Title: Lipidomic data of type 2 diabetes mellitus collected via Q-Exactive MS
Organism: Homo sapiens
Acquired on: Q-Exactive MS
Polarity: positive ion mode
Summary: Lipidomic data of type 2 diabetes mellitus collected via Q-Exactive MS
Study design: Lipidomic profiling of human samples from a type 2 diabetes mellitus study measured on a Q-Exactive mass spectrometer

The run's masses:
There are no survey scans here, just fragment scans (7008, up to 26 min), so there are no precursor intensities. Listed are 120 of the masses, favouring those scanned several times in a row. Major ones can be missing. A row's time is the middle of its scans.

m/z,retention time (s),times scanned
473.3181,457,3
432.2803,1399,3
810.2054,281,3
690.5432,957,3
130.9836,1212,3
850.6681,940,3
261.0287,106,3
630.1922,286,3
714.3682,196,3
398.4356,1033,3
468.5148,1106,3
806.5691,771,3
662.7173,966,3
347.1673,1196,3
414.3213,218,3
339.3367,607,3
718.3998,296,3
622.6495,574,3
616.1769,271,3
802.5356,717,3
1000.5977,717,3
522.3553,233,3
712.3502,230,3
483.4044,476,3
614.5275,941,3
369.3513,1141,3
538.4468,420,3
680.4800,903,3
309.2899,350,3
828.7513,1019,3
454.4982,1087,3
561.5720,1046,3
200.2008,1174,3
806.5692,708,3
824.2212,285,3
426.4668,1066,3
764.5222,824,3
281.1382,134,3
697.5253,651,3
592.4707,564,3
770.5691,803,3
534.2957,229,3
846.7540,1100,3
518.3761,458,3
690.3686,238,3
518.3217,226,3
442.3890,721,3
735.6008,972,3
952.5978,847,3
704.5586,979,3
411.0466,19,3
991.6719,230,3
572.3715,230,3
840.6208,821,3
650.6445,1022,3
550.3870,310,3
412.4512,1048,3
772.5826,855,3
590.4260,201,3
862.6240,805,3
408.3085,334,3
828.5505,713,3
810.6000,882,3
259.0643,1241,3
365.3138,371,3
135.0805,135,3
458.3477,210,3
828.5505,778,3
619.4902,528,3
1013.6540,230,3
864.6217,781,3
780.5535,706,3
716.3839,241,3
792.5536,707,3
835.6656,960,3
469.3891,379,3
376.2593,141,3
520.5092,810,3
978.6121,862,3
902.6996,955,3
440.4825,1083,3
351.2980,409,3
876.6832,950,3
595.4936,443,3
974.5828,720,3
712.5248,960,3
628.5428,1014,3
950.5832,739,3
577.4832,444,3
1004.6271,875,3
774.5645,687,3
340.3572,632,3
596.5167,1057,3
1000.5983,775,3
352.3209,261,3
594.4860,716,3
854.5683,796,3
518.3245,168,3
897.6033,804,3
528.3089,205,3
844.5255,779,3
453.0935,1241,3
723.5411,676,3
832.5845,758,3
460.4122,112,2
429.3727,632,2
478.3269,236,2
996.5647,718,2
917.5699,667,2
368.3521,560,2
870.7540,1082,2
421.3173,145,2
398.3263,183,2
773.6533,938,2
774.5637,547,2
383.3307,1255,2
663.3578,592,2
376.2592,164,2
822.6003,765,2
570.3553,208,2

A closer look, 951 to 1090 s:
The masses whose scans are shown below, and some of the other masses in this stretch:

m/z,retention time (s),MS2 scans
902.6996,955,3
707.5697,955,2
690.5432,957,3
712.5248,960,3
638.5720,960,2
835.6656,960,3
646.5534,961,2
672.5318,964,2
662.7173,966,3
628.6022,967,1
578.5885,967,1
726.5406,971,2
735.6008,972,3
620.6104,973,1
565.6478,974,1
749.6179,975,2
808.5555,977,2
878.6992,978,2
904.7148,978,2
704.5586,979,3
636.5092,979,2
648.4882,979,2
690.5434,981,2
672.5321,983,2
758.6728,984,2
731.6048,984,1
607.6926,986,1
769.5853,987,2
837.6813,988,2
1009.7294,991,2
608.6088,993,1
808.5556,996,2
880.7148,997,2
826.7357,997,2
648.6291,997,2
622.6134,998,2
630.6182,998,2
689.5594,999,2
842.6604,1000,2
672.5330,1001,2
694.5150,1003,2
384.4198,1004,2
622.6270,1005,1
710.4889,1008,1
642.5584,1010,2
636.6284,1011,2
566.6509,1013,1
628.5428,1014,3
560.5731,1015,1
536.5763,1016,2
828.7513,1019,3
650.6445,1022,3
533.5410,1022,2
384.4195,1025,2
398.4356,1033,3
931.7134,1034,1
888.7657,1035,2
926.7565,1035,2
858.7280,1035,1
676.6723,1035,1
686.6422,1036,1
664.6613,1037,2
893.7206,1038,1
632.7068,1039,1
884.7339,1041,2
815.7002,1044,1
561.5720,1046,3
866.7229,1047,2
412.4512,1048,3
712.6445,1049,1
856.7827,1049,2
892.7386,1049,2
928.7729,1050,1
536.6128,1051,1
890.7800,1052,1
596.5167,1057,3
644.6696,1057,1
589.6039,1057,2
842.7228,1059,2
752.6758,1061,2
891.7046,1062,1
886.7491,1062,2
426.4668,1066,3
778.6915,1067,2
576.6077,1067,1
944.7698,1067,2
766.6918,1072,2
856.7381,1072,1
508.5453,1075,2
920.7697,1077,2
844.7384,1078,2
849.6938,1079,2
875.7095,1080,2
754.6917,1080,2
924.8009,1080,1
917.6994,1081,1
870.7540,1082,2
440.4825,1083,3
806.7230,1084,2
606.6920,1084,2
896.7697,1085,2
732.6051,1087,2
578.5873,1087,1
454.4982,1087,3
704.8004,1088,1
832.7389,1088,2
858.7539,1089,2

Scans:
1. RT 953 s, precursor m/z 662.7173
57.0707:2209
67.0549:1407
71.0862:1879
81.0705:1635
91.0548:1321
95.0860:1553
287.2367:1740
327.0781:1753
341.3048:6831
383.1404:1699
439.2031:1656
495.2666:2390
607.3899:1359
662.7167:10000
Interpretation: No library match. No formula scored well. Small ions: 95.0860 C7H11+, 91.0548 C7H7+, 81.0705 C6H9+, 71.0862 C5H11+, 67.0549 C5H7+.

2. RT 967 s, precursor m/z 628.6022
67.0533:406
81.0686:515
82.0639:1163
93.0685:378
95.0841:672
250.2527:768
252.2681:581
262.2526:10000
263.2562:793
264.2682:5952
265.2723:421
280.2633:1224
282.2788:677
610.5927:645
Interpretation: Fragments are those of a ceramide. Mass fits Cer 42:3;O2, C42H79NO3, as [M+H-H2O]+. Sum composition; the individual chains are not resolved.

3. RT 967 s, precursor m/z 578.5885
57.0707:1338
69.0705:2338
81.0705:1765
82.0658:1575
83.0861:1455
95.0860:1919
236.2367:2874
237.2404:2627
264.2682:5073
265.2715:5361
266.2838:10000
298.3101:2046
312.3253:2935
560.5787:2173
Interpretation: Assigned product ions: 560.5787 C38H74NO+, 95.0860 C7H11+, 69.0705 C5H9+. Ion C38H76NO2+, likely [M+H]+ of C38H75NO2; structure open.

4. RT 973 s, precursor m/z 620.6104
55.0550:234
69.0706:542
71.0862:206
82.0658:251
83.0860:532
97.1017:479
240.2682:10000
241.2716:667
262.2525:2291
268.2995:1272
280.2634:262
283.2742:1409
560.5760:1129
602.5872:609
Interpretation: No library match. No formula scored well. Small ions: 83.0860 C6H11+, 69.0706 C5H9+.

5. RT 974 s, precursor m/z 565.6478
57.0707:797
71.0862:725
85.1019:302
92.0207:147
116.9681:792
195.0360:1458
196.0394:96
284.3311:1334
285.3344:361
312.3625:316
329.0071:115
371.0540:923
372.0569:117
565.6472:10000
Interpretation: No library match. No formula scored well. Small ions: 85.1019 C6H13+, 71.0862 C5H11+.

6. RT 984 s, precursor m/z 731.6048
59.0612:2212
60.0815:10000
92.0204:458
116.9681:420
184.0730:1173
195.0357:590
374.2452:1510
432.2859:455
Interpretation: Assigned product ions: 184.0730 C5H15NO4P+, 60.0815 C3H10N+, 59.0612 C2H7N2+. Ion formula probably C41H84N2O6P+. Confidence 0.75.

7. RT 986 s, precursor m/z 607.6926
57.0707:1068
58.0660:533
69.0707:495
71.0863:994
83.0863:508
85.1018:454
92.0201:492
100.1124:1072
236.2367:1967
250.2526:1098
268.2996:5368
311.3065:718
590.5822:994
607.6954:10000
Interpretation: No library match. No formula scored well. Small ions: 100.1124 C6H14N+, 85.1018 C6H13+, 83.0863 C6H11+.

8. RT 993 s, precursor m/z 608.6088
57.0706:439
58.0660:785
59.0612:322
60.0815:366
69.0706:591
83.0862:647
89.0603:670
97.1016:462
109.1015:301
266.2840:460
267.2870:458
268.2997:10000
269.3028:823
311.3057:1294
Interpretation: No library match. No formula scored well. Small ions: 89.0603 C4H9O2+, 83.0862 C6H11+, 69.0706 C5H9+.

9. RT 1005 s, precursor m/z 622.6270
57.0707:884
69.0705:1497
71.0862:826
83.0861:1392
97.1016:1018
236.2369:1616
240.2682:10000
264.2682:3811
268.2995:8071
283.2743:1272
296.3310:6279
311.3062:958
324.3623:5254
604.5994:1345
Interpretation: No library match. No formula scored well. Small ions: 97.1016 C7H13+, 83.0861 C6H11+, 71.0862 C5H11+, 69.0705 C5H9+.

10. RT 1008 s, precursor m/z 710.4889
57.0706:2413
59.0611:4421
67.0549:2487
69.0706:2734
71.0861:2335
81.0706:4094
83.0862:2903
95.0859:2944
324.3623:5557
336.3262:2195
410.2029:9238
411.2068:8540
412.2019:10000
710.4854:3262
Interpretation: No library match. Ranked ion formulas (unconfirmed): C45H64N3O4+, score 0.10. Small ions: 95.0859 C7H11+, 83.0862 C6H11+, 81.0706 C6H9+, 69.0706 C5H9+, 67.0549 C5H7+.

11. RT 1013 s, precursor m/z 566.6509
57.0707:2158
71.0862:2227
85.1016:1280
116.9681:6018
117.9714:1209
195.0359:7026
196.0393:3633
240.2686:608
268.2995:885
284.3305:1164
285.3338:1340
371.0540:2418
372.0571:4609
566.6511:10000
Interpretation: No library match. No formula scored well. Small ions: 85.1016 C6H13+, 71.0862 C5H11+.

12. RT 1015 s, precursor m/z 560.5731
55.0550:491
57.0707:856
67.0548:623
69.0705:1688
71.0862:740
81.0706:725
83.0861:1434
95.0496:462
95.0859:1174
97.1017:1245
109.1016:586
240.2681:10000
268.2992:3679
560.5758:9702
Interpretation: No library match. No formula scored well. Small ions: 97.1017 C7H13+, 95.0859 C7H11+, 83.0861 C6H11+, 71.0862 C5H11+, 69.0705 C5H9+.

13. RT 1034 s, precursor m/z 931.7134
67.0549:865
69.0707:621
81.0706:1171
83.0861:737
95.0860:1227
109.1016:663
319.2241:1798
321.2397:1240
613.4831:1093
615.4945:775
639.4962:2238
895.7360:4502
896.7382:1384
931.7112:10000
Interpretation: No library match. No formula scored well. Small ions: 109.1016 C8H13+, 95.0860 C7H11+, 83.0861 C6H11+, 81.0706 C6H9+, 67.0549 C5H7+.

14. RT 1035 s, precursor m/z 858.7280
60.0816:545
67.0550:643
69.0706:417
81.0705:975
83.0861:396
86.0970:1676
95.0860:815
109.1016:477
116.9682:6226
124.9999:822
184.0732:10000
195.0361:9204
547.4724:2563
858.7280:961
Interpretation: Fragments: 184.0732 C5H15NO4P+, 124.9999 C2H6O4P+, 95.0860 C7H11+, 86.0970 C5H12N+, 81.0705 C6H9+, 67.0550 C5H7+. Level 3: PC O-42:1 | C50H100NO7P | [M+H]+.

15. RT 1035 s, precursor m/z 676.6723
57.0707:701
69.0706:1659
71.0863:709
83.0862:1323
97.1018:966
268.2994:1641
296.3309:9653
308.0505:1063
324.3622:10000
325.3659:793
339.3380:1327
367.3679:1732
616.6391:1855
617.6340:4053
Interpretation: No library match. No formula scored well. Small ions: 97.1018 C7H13+, 83.0862 C6H11+, 71.0863 C5H11+, 69.0706 C5H9+.

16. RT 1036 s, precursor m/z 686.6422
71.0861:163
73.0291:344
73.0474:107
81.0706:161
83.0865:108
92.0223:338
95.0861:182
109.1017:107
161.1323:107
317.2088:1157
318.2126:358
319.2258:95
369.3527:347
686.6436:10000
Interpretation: [M+Na]+ of Cer 43:1;O2, C43H85NO3. Another ion of the same compound would help confirm this. Confidence 0.91.

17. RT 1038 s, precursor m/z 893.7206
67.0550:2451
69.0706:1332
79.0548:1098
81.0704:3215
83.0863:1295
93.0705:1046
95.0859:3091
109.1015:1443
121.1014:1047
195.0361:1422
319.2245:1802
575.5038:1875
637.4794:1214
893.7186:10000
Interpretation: Assigned ions: 319.2245 C18H32NaO3+, 95.0859 C7H11+, 81.0704 C6H9+, 67.0550 C5H7+. Ion formula probably C55H98NaO7+.

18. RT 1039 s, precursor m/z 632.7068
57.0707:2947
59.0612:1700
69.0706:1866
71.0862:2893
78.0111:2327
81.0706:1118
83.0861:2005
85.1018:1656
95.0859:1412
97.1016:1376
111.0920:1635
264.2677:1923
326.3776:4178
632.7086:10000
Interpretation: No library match. No formula scored well. Small ions: 111.0920 C6H11N2+, 85.1018 C6H13+, 83.0861 C6H11+, 71.0862 C5H11+, 69.0706 C5H9+.

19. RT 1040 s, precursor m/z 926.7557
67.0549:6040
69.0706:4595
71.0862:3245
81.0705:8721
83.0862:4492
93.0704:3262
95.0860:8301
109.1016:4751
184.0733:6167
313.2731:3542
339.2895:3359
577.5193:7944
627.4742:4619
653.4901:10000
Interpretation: Peaks explained: 577.5193 C37H69O4+, 184.0733 C5H15NO4P+, 109.1016 C8H13+, 95.0860 C7H11+, 81.0705 C6H9+, 67.0549 C5H7+. Lipid: PC 46:2 (C54H104NO8P, [M+H]+).

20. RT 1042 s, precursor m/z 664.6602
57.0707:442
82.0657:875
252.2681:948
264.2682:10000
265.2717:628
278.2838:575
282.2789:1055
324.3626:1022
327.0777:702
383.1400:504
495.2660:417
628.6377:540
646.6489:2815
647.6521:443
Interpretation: Comes out with scan 16, and the two masses fit one molecule, C43H85NO3, as [M+Na]+ there and [M+H]+ here. Assigned product ions: 324.3626 C22H46N+, 82.0657 C5H8N+, 57.0707 C4H9+. ceramide; Cer 18:1;O2/25:0; C43H85NO3; [M+H]+. Double-bond positions are not determined.

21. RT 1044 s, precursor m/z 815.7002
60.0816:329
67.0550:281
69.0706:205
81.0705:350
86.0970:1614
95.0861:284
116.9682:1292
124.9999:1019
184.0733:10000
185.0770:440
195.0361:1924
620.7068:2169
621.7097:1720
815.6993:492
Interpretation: Assigned ions: 620.7068 C43H90N+, 184.0733 C5H15NO4P+, 124.9999 C2H6O4P+, 86.0970 C5H12N+. Level 3: SM 42:1;O2 | C47H95N2O6P | [M+H]+. Only the total of carbons and double bonds is known.

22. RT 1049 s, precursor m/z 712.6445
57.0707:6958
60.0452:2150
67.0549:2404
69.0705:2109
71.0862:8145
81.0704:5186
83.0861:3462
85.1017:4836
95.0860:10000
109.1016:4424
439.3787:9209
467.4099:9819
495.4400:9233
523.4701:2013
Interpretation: Composition C43H86NO6+; not identified further. Confidence 0.97. Likely class: Glycerolipids. This scan alone may not settle the call.

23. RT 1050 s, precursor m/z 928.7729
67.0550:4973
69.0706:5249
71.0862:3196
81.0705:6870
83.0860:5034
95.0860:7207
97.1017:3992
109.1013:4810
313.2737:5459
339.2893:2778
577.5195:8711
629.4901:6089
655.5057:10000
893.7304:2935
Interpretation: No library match. No formula scored well. Small ions: 95.0860 C7H11+, 83.0860 C6H11+, 81.0705 C6H9+, 69.0706 C5H9+, 67.0550 C5H7+.

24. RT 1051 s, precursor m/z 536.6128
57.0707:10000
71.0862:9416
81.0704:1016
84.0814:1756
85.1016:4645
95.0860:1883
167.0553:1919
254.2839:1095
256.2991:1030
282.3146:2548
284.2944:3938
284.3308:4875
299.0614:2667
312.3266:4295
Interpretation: Assigned ions: 71.0862 C5H11+, 57.0707 C4H9+. Ion formula probably C37H78N+.

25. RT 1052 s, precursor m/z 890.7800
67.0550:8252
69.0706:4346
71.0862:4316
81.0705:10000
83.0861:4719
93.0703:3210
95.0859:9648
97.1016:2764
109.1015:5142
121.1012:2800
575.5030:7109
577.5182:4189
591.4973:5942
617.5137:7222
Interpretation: Fragments: 109.1015 C8H13+, 95.0859 C7H11+, 81.0705 C6H9+, 67.0550 C5H7+. Ion C55H104NO7+, likely [M+NH4]+ of C55H100O7; structure open. Confidence 0.95. Likely class: Glycerolipids.

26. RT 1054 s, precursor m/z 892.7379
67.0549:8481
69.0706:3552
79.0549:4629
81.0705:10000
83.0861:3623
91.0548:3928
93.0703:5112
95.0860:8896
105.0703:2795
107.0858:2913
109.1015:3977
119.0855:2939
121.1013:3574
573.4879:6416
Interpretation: Assigned ions: 573.4879 C37H65O4+, 95.0860 C7H11+, 93.0703 C7H9+, 81.0705 C6H9+, 79.0549 C6H7+, 67.0549 C5H7+. Ion C57H98NO6+, likely [M+NH4]+ of C57H94O6; structure open. Confidence 0.97. Likely class: Glycerolipids.

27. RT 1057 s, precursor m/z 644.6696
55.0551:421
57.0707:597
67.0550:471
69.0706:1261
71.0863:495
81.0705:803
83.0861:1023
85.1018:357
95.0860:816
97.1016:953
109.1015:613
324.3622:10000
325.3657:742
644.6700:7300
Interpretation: Assigned product ions: 109.1015 C8H13+, 97.1016 C7H13+, 95.0860 C7H11+, 83.0861 C6H11+, 81.0705 C6H9+, 69.0706 C5H9+. Ion formula probably C44H86NO+.

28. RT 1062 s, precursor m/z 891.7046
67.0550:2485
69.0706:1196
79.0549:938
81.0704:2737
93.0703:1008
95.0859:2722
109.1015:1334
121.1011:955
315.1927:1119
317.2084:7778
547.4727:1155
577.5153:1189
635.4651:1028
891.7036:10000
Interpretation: Fragments: 109.1015 C8H13+, 95.0859 C7H11+, 81.0704 C6H9+, 67.0550 C5H7+. Ion formula probably C55H96NaO7+. Confidence 0.82.

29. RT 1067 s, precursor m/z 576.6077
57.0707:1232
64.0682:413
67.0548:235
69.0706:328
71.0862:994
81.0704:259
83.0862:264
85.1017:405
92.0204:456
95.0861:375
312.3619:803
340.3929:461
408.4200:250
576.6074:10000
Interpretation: Peaks explained: 85.1017 C6H13+, 71.0862 C5H11+, 57.0707 C4H9+. Ion C39H78NO+, likely [M+H]+ of C39H77NO; structure open. Confidence 0.76.

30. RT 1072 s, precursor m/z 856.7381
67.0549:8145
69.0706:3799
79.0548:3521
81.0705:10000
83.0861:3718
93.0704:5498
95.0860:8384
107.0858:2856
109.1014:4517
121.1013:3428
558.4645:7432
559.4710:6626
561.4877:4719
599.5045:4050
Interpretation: Fragments: 561.4877 C36H65O4+, 109.1014 C8H13+, 95.0860 C7H11+, 93.0704 C7H9+, 81.0705 C6H9+, 67.0549 C5H7+. Composition C54H98NO6+; not identified further. Confidence 1.00. Likely class: Glycerolipids.

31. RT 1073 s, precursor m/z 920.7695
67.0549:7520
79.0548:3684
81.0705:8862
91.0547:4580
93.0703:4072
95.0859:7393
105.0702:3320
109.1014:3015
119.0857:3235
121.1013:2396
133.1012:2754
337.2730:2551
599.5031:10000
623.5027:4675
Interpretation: Assigned product ions: 95.0859 C7H11+, 93.0703 C7H9+, 91.0547 C7H7+, 81.0705 C6H9+, 79.0548 C6H7+, 67.0549 C5H7+. Lipid: TG 56:8 (C59H98O6, [M+NH4]+).

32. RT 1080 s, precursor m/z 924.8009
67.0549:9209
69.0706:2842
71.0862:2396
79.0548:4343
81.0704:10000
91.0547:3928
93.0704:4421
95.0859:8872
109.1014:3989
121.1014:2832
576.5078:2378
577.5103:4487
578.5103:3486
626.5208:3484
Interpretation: Peaks explained: 95.0859 C7H11+, 93.0704 C7H9+, 81.0704 C6H9+, 67.0549 C5H7+. Ion formula probably C59H106NO6+.

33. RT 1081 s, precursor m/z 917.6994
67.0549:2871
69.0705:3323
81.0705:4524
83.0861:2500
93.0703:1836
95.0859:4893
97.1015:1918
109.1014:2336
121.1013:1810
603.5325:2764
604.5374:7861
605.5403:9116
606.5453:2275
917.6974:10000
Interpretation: Composition C57H98KO6+; not identified further. Confidence 0.98. Likely class: Glycerolipids. Another ion of the same compound would help confirm this.

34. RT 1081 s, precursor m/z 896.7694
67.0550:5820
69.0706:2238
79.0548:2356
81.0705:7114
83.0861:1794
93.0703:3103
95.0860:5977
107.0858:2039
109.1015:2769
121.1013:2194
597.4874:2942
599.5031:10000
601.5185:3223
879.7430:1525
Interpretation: Fragments: 95.0860 C7H11+, 81.0705 C6H9+. Lipid: TG 54:6 (C57H98O6, [M+NH4]+). Only the total of carbons and double bonds is known.

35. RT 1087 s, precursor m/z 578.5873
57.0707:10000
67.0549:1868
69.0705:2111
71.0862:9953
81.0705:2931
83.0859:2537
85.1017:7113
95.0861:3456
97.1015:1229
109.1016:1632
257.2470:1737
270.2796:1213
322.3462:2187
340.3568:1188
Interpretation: Fragment formulas: 95.0861 C7H11+, 85.1017 C6H13+, 83.0859 C6H11+, 81.0705 C6H9+, 71.0862 C5H11+, 57.0707 C4H9+. Composition C38H76NO2+; not identified further. Confidence 0.92.
Candidates for C38H75NO2 [M+H]+, with the chance of each: 0.12 N-ethyl-N-octadecanoyloctadecanamide, CCCCCCCCCCCCCCCCCC(=O)N(CC)C(=O)CCCCCCCCCCCCCCCCC; 0.88 none of these

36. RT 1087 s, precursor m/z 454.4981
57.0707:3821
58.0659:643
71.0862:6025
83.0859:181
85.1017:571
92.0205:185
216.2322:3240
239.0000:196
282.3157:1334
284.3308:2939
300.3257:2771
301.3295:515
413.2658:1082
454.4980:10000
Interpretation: Fragments: 216.2322 C13H30NO+, 71.0862 C5H11+, 57.0707 C4H9+. Composition C30H64NO+; not identified further. Confidence 0.99.

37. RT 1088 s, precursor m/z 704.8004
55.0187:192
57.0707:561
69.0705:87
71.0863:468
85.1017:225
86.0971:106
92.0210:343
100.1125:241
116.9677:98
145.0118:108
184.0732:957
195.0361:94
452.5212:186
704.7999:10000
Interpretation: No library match. No formula scored well. Small ions: 100.1125 C6H14N+, 86.0971 C5H12N+, 85.1017 C6H13+, 71.0863 C5H11+, 69.0705 C5H9+.

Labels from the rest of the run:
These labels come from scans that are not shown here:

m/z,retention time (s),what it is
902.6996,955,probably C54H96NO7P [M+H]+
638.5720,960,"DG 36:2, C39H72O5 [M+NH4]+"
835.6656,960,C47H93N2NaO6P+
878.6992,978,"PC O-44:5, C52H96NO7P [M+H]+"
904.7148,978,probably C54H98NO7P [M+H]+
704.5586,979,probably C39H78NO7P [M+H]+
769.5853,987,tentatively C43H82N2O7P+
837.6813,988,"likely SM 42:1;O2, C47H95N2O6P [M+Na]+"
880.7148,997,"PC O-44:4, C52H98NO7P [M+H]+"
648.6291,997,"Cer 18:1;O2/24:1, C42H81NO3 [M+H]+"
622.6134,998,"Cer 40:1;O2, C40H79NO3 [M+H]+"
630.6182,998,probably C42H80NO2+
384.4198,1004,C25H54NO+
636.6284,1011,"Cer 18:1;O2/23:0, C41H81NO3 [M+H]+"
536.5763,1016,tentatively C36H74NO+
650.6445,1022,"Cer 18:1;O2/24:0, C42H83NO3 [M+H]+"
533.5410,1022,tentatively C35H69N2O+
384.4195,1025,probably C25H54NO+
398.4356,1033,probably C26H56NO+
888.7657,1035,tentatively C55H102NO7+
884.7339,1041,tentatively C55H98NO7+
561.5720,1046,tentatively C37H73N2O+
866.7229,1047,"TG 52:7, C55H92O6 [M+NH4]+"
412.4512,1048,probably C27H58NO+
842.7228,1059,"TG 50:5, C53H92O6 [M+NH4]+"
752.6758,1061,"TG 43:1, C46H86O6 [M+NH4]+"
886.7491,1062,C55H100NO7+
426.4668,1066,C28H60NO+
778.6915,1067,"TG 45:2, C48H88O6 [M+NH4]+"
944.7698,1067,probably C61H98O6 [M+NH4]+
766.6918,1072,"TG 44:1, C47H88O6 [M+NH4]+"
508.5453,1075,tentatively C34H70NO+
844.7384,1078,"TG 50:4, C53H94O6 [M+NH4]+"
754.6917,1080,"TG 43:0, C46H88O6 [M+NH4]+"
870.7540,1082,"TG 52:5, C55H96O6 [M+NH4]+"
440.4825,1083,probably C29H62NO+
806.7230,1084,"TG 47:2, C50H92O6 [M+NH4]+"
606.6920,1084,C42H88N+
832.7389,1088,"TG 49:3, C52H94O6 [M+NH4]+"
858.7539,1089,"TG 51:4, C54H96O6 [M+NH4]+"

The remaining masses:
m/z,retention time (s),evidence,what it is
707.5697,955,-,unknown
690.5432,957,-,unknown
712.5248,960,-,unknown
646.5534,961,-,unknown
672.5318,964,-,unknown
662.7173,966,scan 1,unknown
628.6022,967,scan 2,"Cer 42:3;O2, C42H79NO3 [M+H-H2O]+"
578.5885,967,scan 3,probably C38H75NO2 [M+H]+
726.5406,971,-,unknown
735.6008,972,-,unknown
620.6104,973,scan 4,unknown
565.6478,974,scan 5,unknown
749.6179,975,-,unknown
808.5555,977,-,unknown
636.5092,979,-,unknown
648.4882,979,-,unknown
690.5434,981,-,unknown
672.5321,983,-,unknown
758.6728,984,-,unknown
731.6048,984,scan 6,tentatively C41H84N2O6P+
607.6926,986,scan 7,unknown
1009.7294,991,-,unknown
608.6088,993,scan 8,unknown
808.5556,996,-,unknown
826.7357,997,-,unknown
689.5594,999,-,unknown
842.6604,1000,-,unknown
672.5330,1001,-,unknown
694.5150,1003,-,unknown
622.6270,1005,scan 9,unknown
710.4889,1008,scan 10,unknown
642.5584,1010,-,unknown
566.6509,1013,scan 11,unknown
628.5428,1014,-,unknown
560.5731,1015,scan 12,unknown
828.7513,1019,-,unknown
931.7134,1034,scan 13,unknown
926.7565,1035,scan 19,"PC 46:2, C54H104NO8P [M+H]+"
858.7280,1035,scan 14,"PC O-42:1, C50H100NO7P [M+H]+"
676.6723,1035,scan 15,unknown
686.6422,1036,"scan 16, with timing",probably [M+Na]+ of the molecule that gives 664.6613 (Cer 18:1;O2/25:0)
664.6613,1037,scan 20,"Cer 18:1;O2/25:0, C43H85NO3 [M+H]+"
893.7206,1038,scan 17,tentatively C55H98NaO7+
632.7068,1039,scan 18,unknown
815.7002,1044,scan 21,"SM 42:1;O2, C47H95N2O6P [M+H]+"
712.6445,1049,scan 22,probably C43H86NO6+
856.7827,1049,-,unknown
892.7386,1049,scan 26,probably C57H94O6 [M+NH4]+
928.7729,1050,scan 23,unknown
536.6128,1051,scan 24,tentatively C37H78N+
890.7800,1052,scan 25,probably C55H100O7 [M+NH4]+
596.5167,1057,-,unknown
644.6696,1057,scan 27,tentatively C44H86NO+
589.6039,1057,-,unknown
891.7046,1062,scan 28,tentatively C55H96NaO7+
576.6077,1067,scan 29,probably C39H77NO [M+H]+
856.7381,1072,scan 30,C54H98NO6+
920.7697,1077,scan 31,"TG 56:8, C59H98O6 [M+NH4]+"
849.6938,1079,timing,probably [M+Na]+ of the molecule that gives 844.7384 (TG 50:4)
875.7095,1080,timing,probably [M+Na]+ of the molecule that gives 870.7540 (TG 52:5)
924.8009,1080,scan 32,tentatively C59H106NO6+
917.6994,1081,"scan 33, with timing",probably [M+K]+ of the molecule that gives 896.7697 (TG 54:6)
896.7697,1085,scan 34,"TG 54:6, C57H98O6 [M+NH4]+"
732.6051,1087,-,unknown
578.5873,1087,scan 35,C38H76NO2+
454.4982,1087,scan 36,C30H64NO+
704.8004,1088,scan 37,unknown

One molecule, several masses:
- At 1037 s, 2 masses probably come from one molecule, Cer 18:1;O2/25:0 (C43H85NO3): 664.6613 [M+H]+ and 686.6422 [M+Na]+.
- At 1078 s, 2 masses probably come from one molecule, TG 50:4 (C53H94O6): 844.7384 [M+NH4]+ and 849.6938 [M+Na]+.
- At 1082 s, 2 masses probably come from one molecule, TG 52:5 (C55H96O6): 870.7540 [M+NH4]+ and 875.7095 [M+Na]+.
- At 1085 s, 2 masses probably come from one molecule, TG 54:6 (C57H98O6): 896.7697 [M+NH4]+ and 917.6994 [M+K]+.